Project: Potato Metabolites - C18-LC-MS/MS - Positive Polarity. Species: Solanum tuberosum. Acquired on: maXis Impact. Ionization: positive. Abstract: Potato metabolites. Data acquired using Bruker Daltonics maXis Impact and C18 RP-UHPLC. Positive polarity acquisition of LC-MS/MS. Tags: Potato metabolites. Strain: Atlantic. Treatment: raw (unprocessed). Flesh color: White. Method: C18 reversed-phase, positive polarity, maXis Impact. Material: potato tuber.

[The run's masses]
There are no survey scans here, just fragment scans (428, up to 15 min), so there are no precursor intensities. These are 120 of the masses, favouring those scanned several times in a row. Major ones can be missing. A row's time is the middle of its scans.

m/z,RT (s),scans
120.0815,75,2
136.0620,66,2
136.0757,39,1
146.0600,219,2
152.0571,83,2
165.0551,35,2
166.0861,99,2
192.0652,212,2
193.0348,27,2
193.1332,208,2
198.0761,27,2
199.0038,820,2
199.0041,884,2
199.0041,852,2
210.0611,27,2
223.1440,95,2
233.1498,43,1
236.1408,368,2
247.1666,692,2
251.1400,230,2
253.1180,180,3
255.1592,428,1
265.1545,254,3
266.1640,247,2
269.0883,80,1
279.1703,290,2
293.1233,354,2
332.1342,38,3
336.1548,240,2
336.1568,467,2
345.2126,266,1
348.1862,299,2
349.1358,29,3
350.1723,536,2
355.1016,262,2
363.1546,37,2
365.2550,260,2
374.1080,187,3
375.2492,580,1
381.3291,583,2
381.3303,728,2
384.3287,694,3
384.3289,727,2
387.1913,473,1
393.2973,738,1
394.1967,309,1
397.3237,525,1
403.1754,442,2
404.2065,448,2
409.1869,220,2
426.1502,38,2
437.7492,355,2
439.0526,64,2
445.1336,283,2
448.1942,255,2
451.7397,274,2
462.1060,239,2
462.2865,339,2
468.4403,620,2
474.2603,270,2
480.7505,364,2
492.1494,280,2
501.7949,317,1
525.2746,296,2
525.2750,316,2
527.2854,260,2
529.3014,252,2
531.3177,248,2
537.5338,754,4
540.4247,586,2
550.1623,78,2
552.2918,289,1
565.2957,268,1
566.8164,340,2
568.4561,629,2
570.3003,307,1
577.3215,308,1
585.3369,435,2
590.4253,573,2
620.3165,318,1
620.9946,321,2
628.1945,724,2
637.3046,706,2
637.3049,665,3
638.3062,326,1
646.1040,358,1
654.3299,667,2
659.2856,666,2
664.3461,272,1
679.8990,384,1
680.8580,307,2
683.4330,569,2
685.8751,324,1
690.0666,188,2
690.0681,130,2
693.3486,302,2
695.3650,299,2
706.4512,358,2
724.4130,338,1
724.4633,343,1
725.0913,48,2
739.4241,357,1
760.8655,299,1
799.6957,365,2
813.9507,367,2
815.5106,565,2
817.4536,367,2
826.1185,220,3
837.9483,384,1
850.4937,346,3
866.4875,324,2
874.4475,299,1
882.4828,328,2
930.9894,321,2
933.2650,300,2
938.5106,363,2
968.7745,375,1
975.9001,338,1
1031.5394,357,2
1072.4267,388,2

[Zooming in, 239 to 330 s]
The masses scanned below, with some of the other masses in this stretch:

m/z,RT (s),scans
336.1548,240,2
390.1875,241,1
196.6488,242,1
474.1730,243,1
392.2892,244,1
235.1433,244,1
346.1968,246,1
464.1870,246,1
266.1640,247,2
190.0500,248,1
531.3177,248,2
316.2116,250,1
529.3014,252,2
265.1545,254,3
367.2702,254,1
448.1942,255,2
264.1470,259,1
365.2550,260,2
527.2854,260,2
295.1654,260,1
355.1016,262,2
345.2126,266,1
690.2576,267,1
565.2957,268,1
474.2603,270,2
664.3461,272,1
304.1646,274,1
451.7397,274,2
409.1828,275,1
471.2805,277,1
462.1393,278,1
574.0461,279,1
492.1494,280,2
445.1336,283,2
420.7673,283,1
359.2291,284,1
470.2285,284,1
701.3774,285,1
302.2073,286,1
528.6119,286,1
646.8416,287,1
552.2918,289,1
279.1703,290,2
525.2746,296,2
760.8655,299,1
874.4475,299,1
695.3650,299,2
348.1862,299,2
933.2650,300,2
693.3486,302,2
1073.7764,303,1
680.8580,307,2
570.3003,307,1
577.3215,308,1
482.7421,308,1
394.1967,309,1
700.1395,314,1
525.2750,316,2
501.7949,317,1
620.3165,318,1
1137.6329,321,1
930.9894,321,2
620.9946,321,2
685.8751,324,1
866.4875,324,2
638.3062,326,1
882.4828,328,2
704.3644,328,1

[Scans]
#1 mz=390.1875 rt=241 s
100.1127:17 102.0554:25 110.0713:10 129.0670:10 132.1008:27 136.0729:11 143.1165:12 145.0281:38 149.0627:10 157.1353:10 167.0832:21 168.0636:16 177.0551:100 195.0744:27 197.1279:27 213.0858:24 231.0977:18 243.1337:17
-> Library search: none. No confident formula. By mass alone: 102.0554 C4H8NO2+, 100.1127 C6H14N+.

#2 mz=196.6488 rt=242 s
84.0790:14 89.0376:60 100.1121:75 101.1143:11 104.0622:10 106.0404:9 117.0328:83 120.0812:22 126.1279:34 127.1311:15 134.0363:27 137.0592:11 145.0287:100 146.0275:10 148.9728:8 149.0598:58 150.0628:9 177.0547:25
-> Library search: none. No confident formula.

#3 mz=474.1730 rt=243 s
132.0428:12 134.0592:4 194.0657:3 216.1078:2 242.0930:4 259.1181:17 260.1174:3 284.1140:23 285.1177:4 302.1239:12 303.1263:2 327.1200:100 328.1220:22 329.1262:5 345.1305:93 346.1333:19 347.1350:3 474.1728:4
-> Likely Folinic acid, Nc1nc(=O)c2c([nH]1)NCC(CNc1ccc(C(=O)NC(CCC(=O)O)C(=O)O)cc1)N2C=O (C20H23N7O7, [M+H]+). (p = 0.74).
Chance of each structure for C20H23N7O7 [M+H]+:
Folinic acid, Nc1nc(=O)c2c([nH]1)NCC(CNc1ccc(C(=O)NC(CCC(=O)O)C(=O)O)cc1)N2C=O (74%)
CN1C(=O)c2nc(N)nc(=O)n2CC1CNc1ccc(C(=O)NC(CCC(=O)O)C(=O)O)cc1 (5%)
10-Formyltetrahydrofolate, Nc1nc2c(c(=O)[nH]1)NC(CN(C=O)c1ccc(C(=O)NC(CCC(=O)O)C(=O)O)cc1)CN2 (3%)
not listed (18%)
Fragment ions:
242.0930: C13H12N3O2+
345.1305: C15H17N6O4+
474.1728: C20H24N7O7+ (precursor)

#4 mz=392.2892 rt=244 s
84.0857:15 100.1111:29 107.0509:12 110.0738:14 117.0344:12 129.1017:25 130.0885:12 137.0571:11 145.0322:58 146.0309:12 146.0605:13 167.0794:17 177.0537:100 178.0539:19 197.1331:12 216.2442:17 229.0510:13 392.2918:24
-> Tentative composition C22H38N3O3+. This scan alone may not settle the call. (p = 0.55).
Chance of each structure for C22H37N3O3 [M+H]+:
COc1cc(C=CC(=O)N(CCCCN(C)C)CCCCN(C)C)ccc1O (in silico) (11%)
not listed (89%)
Fragment ions:
100.1111: C6H14N+
117.0344: C8H5O+
129.1017: C6H13N2O+
137.0571: C6H7N3O+•
146.0605: C9H8NO+
177.0537: C10H9O3+
197.1331: C15H17+
216.2442: C12H30N3+
392.2918: C22H38N3O3+ (precursor)

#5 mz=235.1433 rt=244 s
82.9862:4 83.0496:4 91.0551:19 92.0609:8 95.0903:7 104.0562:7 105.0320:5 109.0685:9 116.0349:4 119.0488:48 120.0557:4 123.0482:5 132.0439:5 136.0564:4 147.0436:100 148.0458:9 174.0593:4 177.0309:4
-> Tentatively Coumaroyl putrescin, NCCCCNC(=O)C=Cc1ccc(O)cc1 or a related isomer (C13H18N2O2, [M+H]+). (p = 0.61).
Chance of each structure for C13H18N2O2 [M+H]+:
Coumaroyl putrescin, NCCCCNC(=O)C=Cc1ccc(O)cc1 (47%)
not listed (53%)
Fragment ions:
83.0496: C5H7O+
91.0551: C7H7+
119.0488: C8H7O+
132.0439: C8H6NO+
147.0436: C9H7O2+

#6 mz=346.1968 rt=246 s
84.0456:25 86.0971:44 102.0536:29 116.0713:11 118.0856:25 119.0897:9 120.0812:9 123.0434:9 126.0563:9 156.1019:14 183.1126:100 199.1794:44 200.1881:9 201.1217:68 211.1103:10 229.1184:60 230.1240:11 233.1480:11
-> Ion C15H28N3O6+, likely [M+H]+ of C15H27N3O6; structure open. (p = 0.85).
Chance of each structure for C15H27N3O6 [M+H]+:
Glu-Val-Val, CC(C)C(NC(=O)C(NC(=O)C(N)CCC(=O)O)C(C)C)C(=O)O (37%)
not listed (63%)
Fragment ions:
86.0971: C5H12N+
116.0713: C5H10NO2+
118.0856: C5H12NO2+
120.0812: C8H10N+
123.0434: C7H7O2+
156.1019: C8H14NO2+
183.1126: C9H15N2O2+
199.1794: C11H23N2O+
201.1217: C9H17N2O3+
229.1184: C10H17N2O4+
233.1480: C10H21N2O4+

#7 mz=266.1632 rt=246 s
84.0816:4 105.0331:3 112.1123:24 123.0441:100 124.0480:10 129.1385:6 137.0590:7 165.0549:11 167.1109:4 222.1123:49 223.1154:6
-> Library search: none. No confident formula. By mass alone: 129.1385 C7H17N2+, 112.1123 C7H14N+.

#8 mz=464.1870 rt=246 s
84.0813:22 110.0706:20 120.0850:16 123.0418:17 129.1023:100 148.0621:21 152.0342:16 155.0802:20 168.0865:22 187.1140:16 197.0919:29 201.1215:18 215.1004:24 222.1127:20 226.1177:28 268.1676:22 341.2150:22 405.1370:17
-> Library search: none. No confident formula. By mass alone: 84.0813 C5H10N+. Possible markers: 84.0813 (lysine or pipecolate immonium).

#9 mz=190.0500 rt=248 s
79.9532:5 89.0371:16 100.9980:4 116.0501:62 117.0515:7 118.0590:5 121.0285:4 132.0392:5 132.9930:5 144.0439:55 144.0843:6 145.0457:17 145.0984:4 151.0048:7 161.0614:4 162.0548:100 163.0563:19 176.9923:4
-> Likely Kynurenic acid, O=C(O)c1cc(=O)c2ccccc2[nH]1 (C10H7NO3, [M+H]+). This scan alone may not settle the call. (p = 0.71).
Chance of each structure for C10H7NO3 [M+H]+:
Kynurenic acid, O=C(O)c1cc(=O)c2ccccc2[nH]1 (71%)
8-hydroxy-2-quinolinecarboxylic acid, O=C(O)c1ccc2cccc(O)c2n1 (4%)
not listed (25%)
Fragment ions:
116.0501: C8H6N+
121.0285: C7H5O2+
144.0439: C9H6NO+
162.0548: C9H8NO2+

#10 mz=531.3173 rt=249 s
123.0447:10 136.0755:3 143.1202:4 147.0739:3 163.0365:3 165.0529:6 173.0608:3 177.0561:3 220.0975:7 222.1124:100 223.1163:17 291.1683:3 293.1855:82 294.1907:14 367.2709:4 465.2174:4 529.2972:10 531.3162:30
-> Likely Kukoamine A, O=C(CCc1ccc(O)c(O)c1)NCCCNCCCCNCCCNC(=O)CCc1ccc(O)c(O)c1 (C28H42N4O6, [M+H]+). (p = 0.70). Class: Phenols.
Chance of each structure for C28H42N4O6 [M+H]+:
Kukoamine A, O=C(CCc1ccc(O)c(O)c1)NCCCNCCCCNCCCNC(=O)CCc1ccc(O)c(O)c1 (70%)
Kukoamine B, NCCCN(CCCCNCCCNC(=O)CCc1ccc(O)c(O)c1)C(=O)CCc1ccc(O)c(O)c1 (21%)
Kukoamine C, NCCCN(CCCCN(CCCN)C(=O)CCc1ccc(O)c(O)c1)C(=O)CCc1ccc(O)c(O)c1 (3%)
not listed (6%)
Fragment ions:
123.0447: C7H7O2+ from *Cc1ccc(O)c(O)c1
220.0975: C12H14NO3+
222.1124: C12H16NO3+ from *CCCNC(=O)CCc1ccc(O)c(O)c1
293.1855: C16H25N2O3+ from *CCCCNCCCNC(=O)CCc1ccc(O)c(O)c1
531.3162: C28H43N4O6+ (precursor)

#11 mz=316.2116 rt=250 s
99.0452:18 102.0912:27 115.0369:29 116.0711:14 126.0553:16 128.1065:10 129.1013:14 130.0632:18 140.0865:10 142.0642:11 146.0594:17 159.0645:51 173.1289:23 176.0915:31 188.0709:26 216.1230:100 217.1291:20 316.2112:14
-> Ion C16H30NO5+, likely [M+H]+ of C16H29NO5; structure open. (p = 0.77).
Chance of each structure for C16H29NO5 [M+H]+:
COC(=O)CCC(=O)OCCN1C(C)(C)CC(O)CC1(C)C (23%)
C=C(CC(=O)OC)OOCCN1C(C)(C)CC(O)CC1(C)C (6%)
COC(=O)CCC(=O)OCCN1C(C)(C)CCC(O)C1(C)C (5%)
not listed (66%)
Fragment ions:
99.0452: C5H7O2+
102.0912: C5H12NO+
116.0711: C5H10NO2+
126.0553: C6H8NO2+
128.1065: C7H14NO+
142.0642: C10H8N+
146.0594: C9H8NO+
159.0645: C7H11O4+
176.0915: C7H14NO4+
216.1230: C10H18NO4+
316.2112: C16H30NO5+ (precursor)

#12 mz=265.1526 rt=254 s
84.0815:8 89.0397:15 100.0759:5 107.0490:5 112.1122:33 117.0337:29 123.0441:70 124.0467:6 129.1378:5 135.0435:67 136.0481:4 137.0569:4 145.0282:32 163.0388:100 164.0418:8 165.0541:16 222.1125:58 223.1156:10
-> Ion C14H21N2O3+, likely [M+H]+ of C14H20N2O3; structure open. (p = 0.80).
Chance of each structure for C14H20N2O3 [M+H]+:
N-(5-aminopentyl)-3-(3,4-dihydroxyphenyl)prop-2-enamide, NCCCCCNC(=O)C=Cc1ccc(O)c(O)c1 (in silico) (15%)
not listed (85%)
Fragment ions:
84.0815: C5H10N+
89.0397: C7H5+
100.0759: C5H10NO+
107.0490: C7H7O+
112.1122: C7H14N+
117.0337: C8H5O+
123.0441: C7H7O2+
129.1378: C7H17N2+
135.0435: C8H7O2+
145.0282: C9H5O2+
163.0388: C9H7O3+
165.0541: C9H9O3+
222.1125: C12H16NO3+

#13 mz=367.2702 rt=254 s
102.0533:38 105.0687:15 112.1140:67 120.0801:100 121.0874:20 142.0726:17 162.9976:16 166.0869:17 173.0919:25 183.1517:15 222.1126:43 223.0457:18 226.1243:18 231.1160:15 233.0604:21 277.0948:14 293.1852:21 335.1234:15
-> Tentative composition C19H35N4O3+. This scan alone may not settle the call.

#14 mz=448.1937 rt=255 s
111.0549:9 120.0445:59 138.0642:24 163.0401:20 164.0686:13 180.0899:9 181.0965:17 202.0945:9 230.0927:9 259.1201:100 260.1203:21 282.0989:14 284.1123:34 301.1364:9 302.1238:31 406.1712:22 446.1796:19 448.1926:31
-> [M+H]+ of C19H25N7O6; best candidate, uncertain: NC1=NC2NCC(CNc3ccc(C(=O)NC(CCC(=O)O)C(=O)O)cc3)NC2C(=O)N1. This scan alone may not settle the call. (p = 0.54).
Chance of each structure for C19H25N7O6 [M+H]+:
NC1=NC2NCC(CNc3ccc(C(=O)NC(CCC(=O)O)C(=O)O)cc3)NC2C(=O)N1 (54%)
not listed (46%)
Fragment ions:
111.0549: C5H7N2O+
120.0445: C7H6NO+
163.0401: C9H7O3+
181.0965: C9H13N2O2+
230.0927: C12H12N3O2+
302.1238: C14H16N5O3+
406.1712: C18H24N5O6+
448.1926: C19H26N7O6+ (precursor)

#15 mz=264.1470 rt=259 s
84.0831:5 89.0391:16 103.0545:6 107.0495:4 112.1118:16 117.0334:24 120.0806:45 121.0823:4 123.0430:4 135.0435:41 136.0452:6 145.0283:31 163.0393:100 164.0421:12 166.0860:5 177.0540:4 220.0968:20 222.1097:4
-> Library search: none. No confident formula. By mass alone: 120.0806 C8H10N+, 112.1118 C7H14N+, 103.0545 C8H7+, 89.0391 C7H5+. Possible markers: 120.0806 (phenylalanine immonium).

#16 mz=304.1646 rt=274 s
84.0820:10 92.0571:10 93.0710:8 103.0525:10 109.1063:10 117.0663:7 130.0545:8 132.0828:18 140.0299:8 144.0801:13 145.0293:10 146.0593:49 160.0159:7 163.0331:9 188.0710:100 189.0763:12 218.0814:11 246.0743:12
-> Ion C16H22N3O3+, likely [M+H]+ of C16H21N3O3; structure open. (p = 0.82).
Chance of each structure for C16H21N3O3 [M+H]+:
Val-trp, CC(C)C(N)C(=O)NC(Cc1c[nH]c2ccccc12)C(=O)O (21%)
not listed (79%)
Fragment ions:
93.0710: C7H9+
117.0663: C4H9N2O2+
144.0801: C10H10N+
145.0293: C9H5O2+
146.0593: C9H8NO+
188.0710: C11H10NO2+
218.0814: C12H12NO3+

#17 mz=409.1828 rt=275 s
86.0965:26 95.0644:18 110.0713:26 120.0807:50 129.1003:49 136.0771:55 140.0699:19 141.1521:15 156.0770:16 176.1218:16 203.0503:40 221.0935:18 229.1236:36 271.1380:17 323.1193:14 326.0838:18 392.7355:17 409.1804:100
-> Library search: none. No confident formula. By mass alone: 120.0807 C8H10N+, 86.0965 C5H12N+. Possible markers: 120.0807 (phenylalanine immonium), 86.0965 (leucine or isoleucine immonium).

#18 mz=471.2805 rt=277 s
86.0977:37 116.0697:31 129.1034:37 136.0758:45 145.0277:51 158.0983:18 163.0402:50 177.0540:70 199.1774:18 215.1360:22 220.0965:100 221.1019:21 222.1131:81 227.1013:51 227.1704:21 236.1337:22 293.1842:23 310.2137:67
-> Ion C22H39N4O7+, likely [M+H]+ of C22H38N4O7; structure open. This scan alone may not settle the call. (p = 0.72).
Fragment ions:
116.0697: C5H10NO2+
129.1034: C6H13N2O+
136.0758: C8H10NO+
145.0277: C9H5O2+
177.0540: C10H9O3+
220.0965: C12H14NO3+
222.1131: C12H16NO3+
227.1013: C10H15N2O4+
293.1842: C16H25N2O3+

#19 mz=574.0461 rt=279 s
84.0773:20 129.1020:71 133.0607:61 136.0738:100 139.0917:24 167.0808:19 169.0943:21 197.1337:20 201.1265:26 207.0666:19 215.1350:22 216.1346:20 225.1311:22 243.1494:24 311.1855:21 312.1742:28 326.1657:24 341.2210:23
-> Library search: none. No confident formula.

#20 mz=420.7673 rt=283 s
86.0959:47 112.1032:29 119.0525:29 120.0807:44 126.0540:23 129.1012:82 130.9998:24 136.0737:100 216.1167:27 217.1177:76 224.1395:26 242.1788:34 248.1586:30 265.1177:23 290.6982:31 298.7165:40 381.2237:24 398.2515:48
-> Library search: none. No confident formula. By mass alone: 120.0807 C8H10N+, 86.0959 C5H12N+. Possible markers: 120.0807 (phenylalanine immonium), 86.0959 (leucine or isoleucine immonium).

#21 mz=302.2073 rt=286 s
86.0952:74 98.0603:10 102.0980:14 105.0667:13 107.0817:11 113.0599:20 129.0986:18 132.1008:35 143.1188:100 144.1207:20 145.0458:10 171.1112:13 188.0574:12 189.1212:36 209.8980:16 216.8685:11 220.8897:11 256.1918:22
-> Tentative composition C14H28N3O4+. (p = 0.56).
Chance of each structure for C14H27N3O4 [M+H]+:
Gly-Leu-Leu, CC(C)CC(NC(=O)C(CC(C)C)NC(=O)CN)C(=O)O (10%)
Gly-Ile-Leu, CCC(C)C(NC(=O)CN)C(=O)NC(CC(C)C)C(=O)O (8%)
Gly-Leu-Ile, CCC(C)C(NC(=O)C(CC(C)C)NC(=O)CN)C(=O)O (8%)
Gly-Ile-Ile, CCC(C)C(NC(=O)C(NC(=O)CN)C(C)CC)C(=O)O (6%)
Leu-Gly-Ile, CCC(C)C(NC(=O)CNC(=O)C(N)CC(C)C)C(=O)O (3%)
not listed (65%)
Fragment ions:
86.0952: C5H12N+
98.0603: C5H8NO+
105.0667: C3H9N2O2+
107.0817: C3H11N2O2+
113.0599: C6H9O2+
132.1008: C6H14NO2+
143.1188: C7H15N2O+

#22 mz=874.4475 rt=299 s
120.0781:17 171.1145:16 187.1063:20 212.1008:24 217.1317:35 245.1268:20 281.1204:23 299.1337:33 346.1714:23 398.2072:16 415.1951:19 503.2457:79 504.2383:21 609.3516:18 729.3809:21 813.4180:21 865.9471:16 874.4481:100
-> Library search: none. No confident formula.

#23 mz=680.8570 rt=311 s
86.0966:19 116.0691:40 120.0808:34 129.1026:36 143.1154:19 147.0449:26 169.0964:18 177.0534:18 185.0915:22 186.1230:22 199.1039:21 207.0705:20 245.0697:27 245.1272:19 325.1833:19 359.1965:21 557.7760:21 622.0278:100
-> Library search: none. No confident formula. By mass alone: 120.0808 C8H10N+, 86.0966 C5H12N+. Possible markers: 120.0808 (phenylalanine immonium), 86.0966 (leucine or isoleucine immonium).

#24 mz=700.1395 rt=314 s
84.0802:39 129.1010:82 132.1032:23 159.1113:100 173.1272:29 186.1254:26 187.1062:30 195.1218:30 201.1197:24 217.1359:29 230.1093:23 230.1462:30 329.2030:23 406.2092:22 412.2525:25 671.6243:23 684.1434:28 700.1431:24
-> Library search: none. No confident formula. By mass alone: 84.0802 C5H10N+. Possible markers: 84.0802 (lysine or pipecolate immonium).

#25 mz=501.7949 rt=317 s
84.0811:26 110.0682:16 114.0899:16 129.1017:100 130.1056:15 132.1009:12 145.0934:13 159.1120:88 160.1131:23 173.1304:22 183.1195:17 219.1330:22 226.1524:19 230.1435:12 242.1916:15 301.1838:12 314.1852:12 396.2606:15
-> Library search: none. No confident formula. By mass alone: 84.0811 C5H10N+. Possible markers: 84.0811 (lysine or pipecolate immonium).

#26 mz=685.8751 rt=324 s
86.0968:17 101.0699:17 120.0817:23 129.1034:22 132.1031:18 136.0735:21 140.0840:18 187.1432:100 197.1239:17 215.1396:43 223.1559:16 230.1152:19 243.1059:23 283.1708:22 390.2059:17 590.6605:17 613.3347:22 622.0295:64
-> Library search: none. No confident formula. By mass alone: 129.1034 C6H13N2O+, 120.0817 C8H10N+, 101.0699 C4H9N2O+, 86.0968 C5H12N+. Possible markers: 120.0817 (phenylalanine immonium), 86.0968 (leucine or isoleucine immonium).

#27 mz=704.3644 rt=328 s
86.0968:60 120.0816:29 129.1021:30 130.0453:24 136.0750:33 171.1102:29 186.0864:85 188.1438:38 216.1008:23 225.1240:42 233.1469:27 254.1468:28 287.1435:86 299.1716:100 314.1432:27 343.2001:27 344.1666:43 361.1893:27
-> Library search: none. No confident formula. By mass alone: 120.0816 C8H10N+, 86.0968 C5H12N+. Possible markers: 120.0816 (phenylalanine immonium), 86.0968 (leucine or isoleucine immonium).

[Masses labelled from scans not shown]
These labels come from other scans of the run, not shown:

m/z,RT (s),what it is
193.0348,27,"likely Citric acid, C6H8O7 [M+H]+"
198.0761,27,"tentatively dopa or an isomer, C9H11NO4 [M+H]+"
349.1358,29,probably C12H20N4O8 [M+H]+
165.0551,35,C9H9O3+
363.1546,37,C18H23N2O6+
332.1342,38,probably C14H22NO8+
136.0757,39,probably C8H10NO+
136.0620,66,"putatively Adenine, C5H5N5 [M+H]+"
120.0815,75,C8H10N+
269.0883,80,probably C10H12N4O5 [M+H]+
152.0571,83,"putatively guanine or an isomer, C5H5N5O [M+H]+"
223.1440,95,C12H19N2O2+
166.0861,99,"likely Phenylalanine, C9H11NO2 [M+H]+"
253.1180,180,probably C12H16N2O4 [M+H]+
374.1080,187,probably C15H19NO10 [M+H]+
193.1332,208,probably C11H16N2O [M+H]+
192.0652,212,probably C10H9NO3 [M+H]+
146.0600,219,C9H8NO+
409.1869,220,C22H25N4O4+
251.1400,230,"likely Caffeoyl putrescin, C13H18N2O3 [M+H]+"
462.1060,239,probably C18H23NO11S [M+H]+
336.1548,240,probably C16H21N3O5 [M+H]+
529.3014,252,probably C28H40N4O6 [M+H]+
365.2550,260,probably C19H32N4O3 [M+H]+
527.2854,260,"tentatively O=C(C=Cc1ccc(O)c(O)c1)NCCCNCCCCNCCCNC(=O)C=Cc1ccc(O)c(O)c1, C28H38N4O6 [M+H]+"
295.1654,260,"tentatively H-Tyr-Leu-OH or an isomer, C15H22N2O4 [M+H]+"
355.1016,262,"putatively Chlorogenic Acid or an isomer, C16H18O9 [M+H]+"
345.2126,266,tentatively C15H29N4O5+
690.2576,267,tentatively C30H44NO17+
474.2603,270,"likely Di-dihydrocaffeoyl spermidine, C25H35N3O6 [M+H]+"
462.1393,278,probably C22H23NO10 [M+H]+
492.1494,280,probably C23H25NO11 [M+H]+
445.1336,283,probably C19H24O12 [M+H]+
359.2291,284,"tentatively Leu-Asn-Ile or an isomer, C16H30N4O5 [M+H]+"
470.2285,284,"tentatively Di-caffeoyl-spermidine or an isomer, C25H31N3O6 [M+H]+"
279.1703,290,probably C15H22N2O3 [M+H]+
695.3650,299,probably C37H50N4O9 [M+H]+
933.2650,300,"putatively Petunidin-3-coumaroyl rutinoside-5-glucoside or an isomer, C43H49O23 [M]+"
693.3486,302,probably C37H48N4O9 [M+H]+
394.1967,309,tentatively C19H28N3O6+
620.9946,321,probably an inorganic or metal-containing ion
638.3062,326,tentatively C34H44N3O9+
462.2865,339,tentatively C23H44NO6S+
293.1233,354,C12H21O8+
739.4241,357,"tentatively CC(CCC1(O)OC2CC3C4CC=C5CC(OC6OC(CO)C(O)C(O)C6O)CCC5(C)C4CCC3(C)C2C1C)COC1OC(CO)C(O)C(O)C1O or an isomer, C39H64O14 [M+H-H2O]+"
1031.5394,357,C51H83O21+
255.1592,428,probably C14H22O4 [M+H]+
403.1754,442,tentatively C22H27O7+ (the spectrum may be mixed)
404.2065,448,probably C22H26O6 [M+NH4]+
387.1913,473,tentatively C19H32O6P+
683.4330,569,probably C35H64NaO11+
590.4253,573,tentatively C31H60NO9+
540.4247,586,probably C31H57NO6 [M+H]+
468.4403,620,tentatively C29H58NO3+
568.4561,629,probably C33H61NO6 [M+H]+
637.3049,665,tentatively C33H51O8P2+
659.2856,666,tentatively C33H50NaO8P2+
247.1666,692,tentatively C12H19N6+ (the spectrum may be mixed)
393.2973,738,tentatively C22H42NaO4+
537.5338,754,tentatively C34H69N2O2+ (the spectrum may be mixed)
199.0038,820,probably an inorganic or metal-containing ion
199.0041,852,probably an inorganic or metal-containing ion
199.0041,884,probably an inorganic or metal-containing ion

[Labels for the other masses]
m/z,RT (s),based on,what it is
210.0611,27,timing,probably [M+NH4]+ of the molecule that gives 193.0348 (likely Citric acid)
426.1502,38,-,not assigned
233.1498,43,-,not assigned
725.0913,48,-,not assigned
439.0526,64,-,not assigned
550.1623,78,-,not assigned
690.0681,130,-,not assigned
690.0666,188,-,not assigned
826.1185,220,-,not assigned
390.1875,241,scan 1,not assigned
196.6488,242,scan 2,not assigned
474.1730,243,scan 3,"likely Folinic acid, C20H23N7O7 [M+H]+"
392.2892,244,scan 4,tentatively C22H38N3O3+
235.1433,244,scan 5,"tentatively Coumaroyl putrescin or an isomer, C13H18N2O2 [M+H]+"
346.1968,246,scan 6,probably C15H27N3O6 [M+H]+
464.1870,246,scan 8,not assigned
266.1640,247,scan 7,not assigned
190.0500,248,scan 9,"likely Kynurenic acid, C10H7NO3 [M+H]+"
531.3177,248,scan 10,"likely Kukoamine A, C28H42N4O6 [M+H]+"
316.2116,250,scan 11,probably C16H29NO5 [M+H]+
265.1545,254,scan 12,probably C14H20N2O3 [M+H]+
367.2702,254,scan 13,tentatively C19H35N4O3+
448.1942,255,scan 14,"tentatively NC1=NC2NCC(CNc3ccc(C(=O)NC(CCC(=O)O)C(=O)O)cc3)NC2C(=O)N1, C19H25N7O6 [M+H]+"
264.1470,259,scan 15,not assigned
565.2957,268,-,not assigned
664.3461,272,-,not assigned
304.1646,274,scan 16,probably C16H21N3O3 [M+H]+
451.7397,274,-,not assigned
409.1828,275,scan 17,not assigned
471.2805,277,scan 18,probably C22H38N4O7 [M+H]+
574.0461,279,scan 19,not assigned
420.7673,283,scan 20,not assigned
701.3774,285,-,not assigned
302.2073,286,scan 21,tentatively C14H28N3O4+
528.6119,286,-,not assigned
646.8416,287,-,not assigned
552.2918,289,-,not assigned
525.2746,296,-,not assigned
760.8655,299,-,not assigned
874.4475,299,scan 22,not assigned
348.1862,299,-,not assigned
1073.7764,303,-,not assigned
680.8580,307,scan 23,not assigned
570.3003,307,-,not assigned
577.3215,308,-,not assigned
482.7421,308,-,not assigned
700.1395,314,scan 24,not assigned
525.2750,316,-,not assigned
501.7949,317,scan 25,not assigned
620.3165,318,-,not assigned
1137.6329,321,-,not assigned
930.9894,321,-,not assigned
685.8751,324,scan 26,not assigned
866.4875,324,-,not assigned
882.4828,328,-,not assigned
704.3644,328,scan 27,not assigned
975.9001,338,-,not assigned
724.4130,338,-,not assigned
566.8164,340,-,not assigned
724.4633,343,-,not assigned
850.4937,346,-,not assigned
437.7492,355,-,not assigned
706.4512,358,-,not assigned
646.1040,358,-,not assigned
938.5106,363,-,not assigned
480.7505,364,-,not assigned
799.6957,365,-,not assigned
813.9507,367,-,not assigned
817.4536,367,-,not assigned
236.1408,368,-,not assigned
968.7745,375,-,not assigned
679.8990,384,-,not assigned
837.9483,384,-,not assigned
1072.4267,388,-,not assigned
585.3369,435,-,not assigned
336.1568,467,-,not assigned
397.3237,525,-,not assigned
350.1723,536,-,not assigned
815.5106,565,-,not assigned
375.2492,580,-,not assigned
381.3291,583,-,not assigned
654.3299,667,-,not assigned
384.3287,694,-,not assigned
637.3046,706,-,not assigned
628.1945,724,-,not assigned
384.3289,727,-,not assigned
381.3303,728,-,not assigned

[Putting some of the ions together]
- At 27 s, 2 masses probably come from one molecule, likely Citric acid (C6H8O7): 193.0348 [M+H]+ and 210.0611 [M+NH4]+.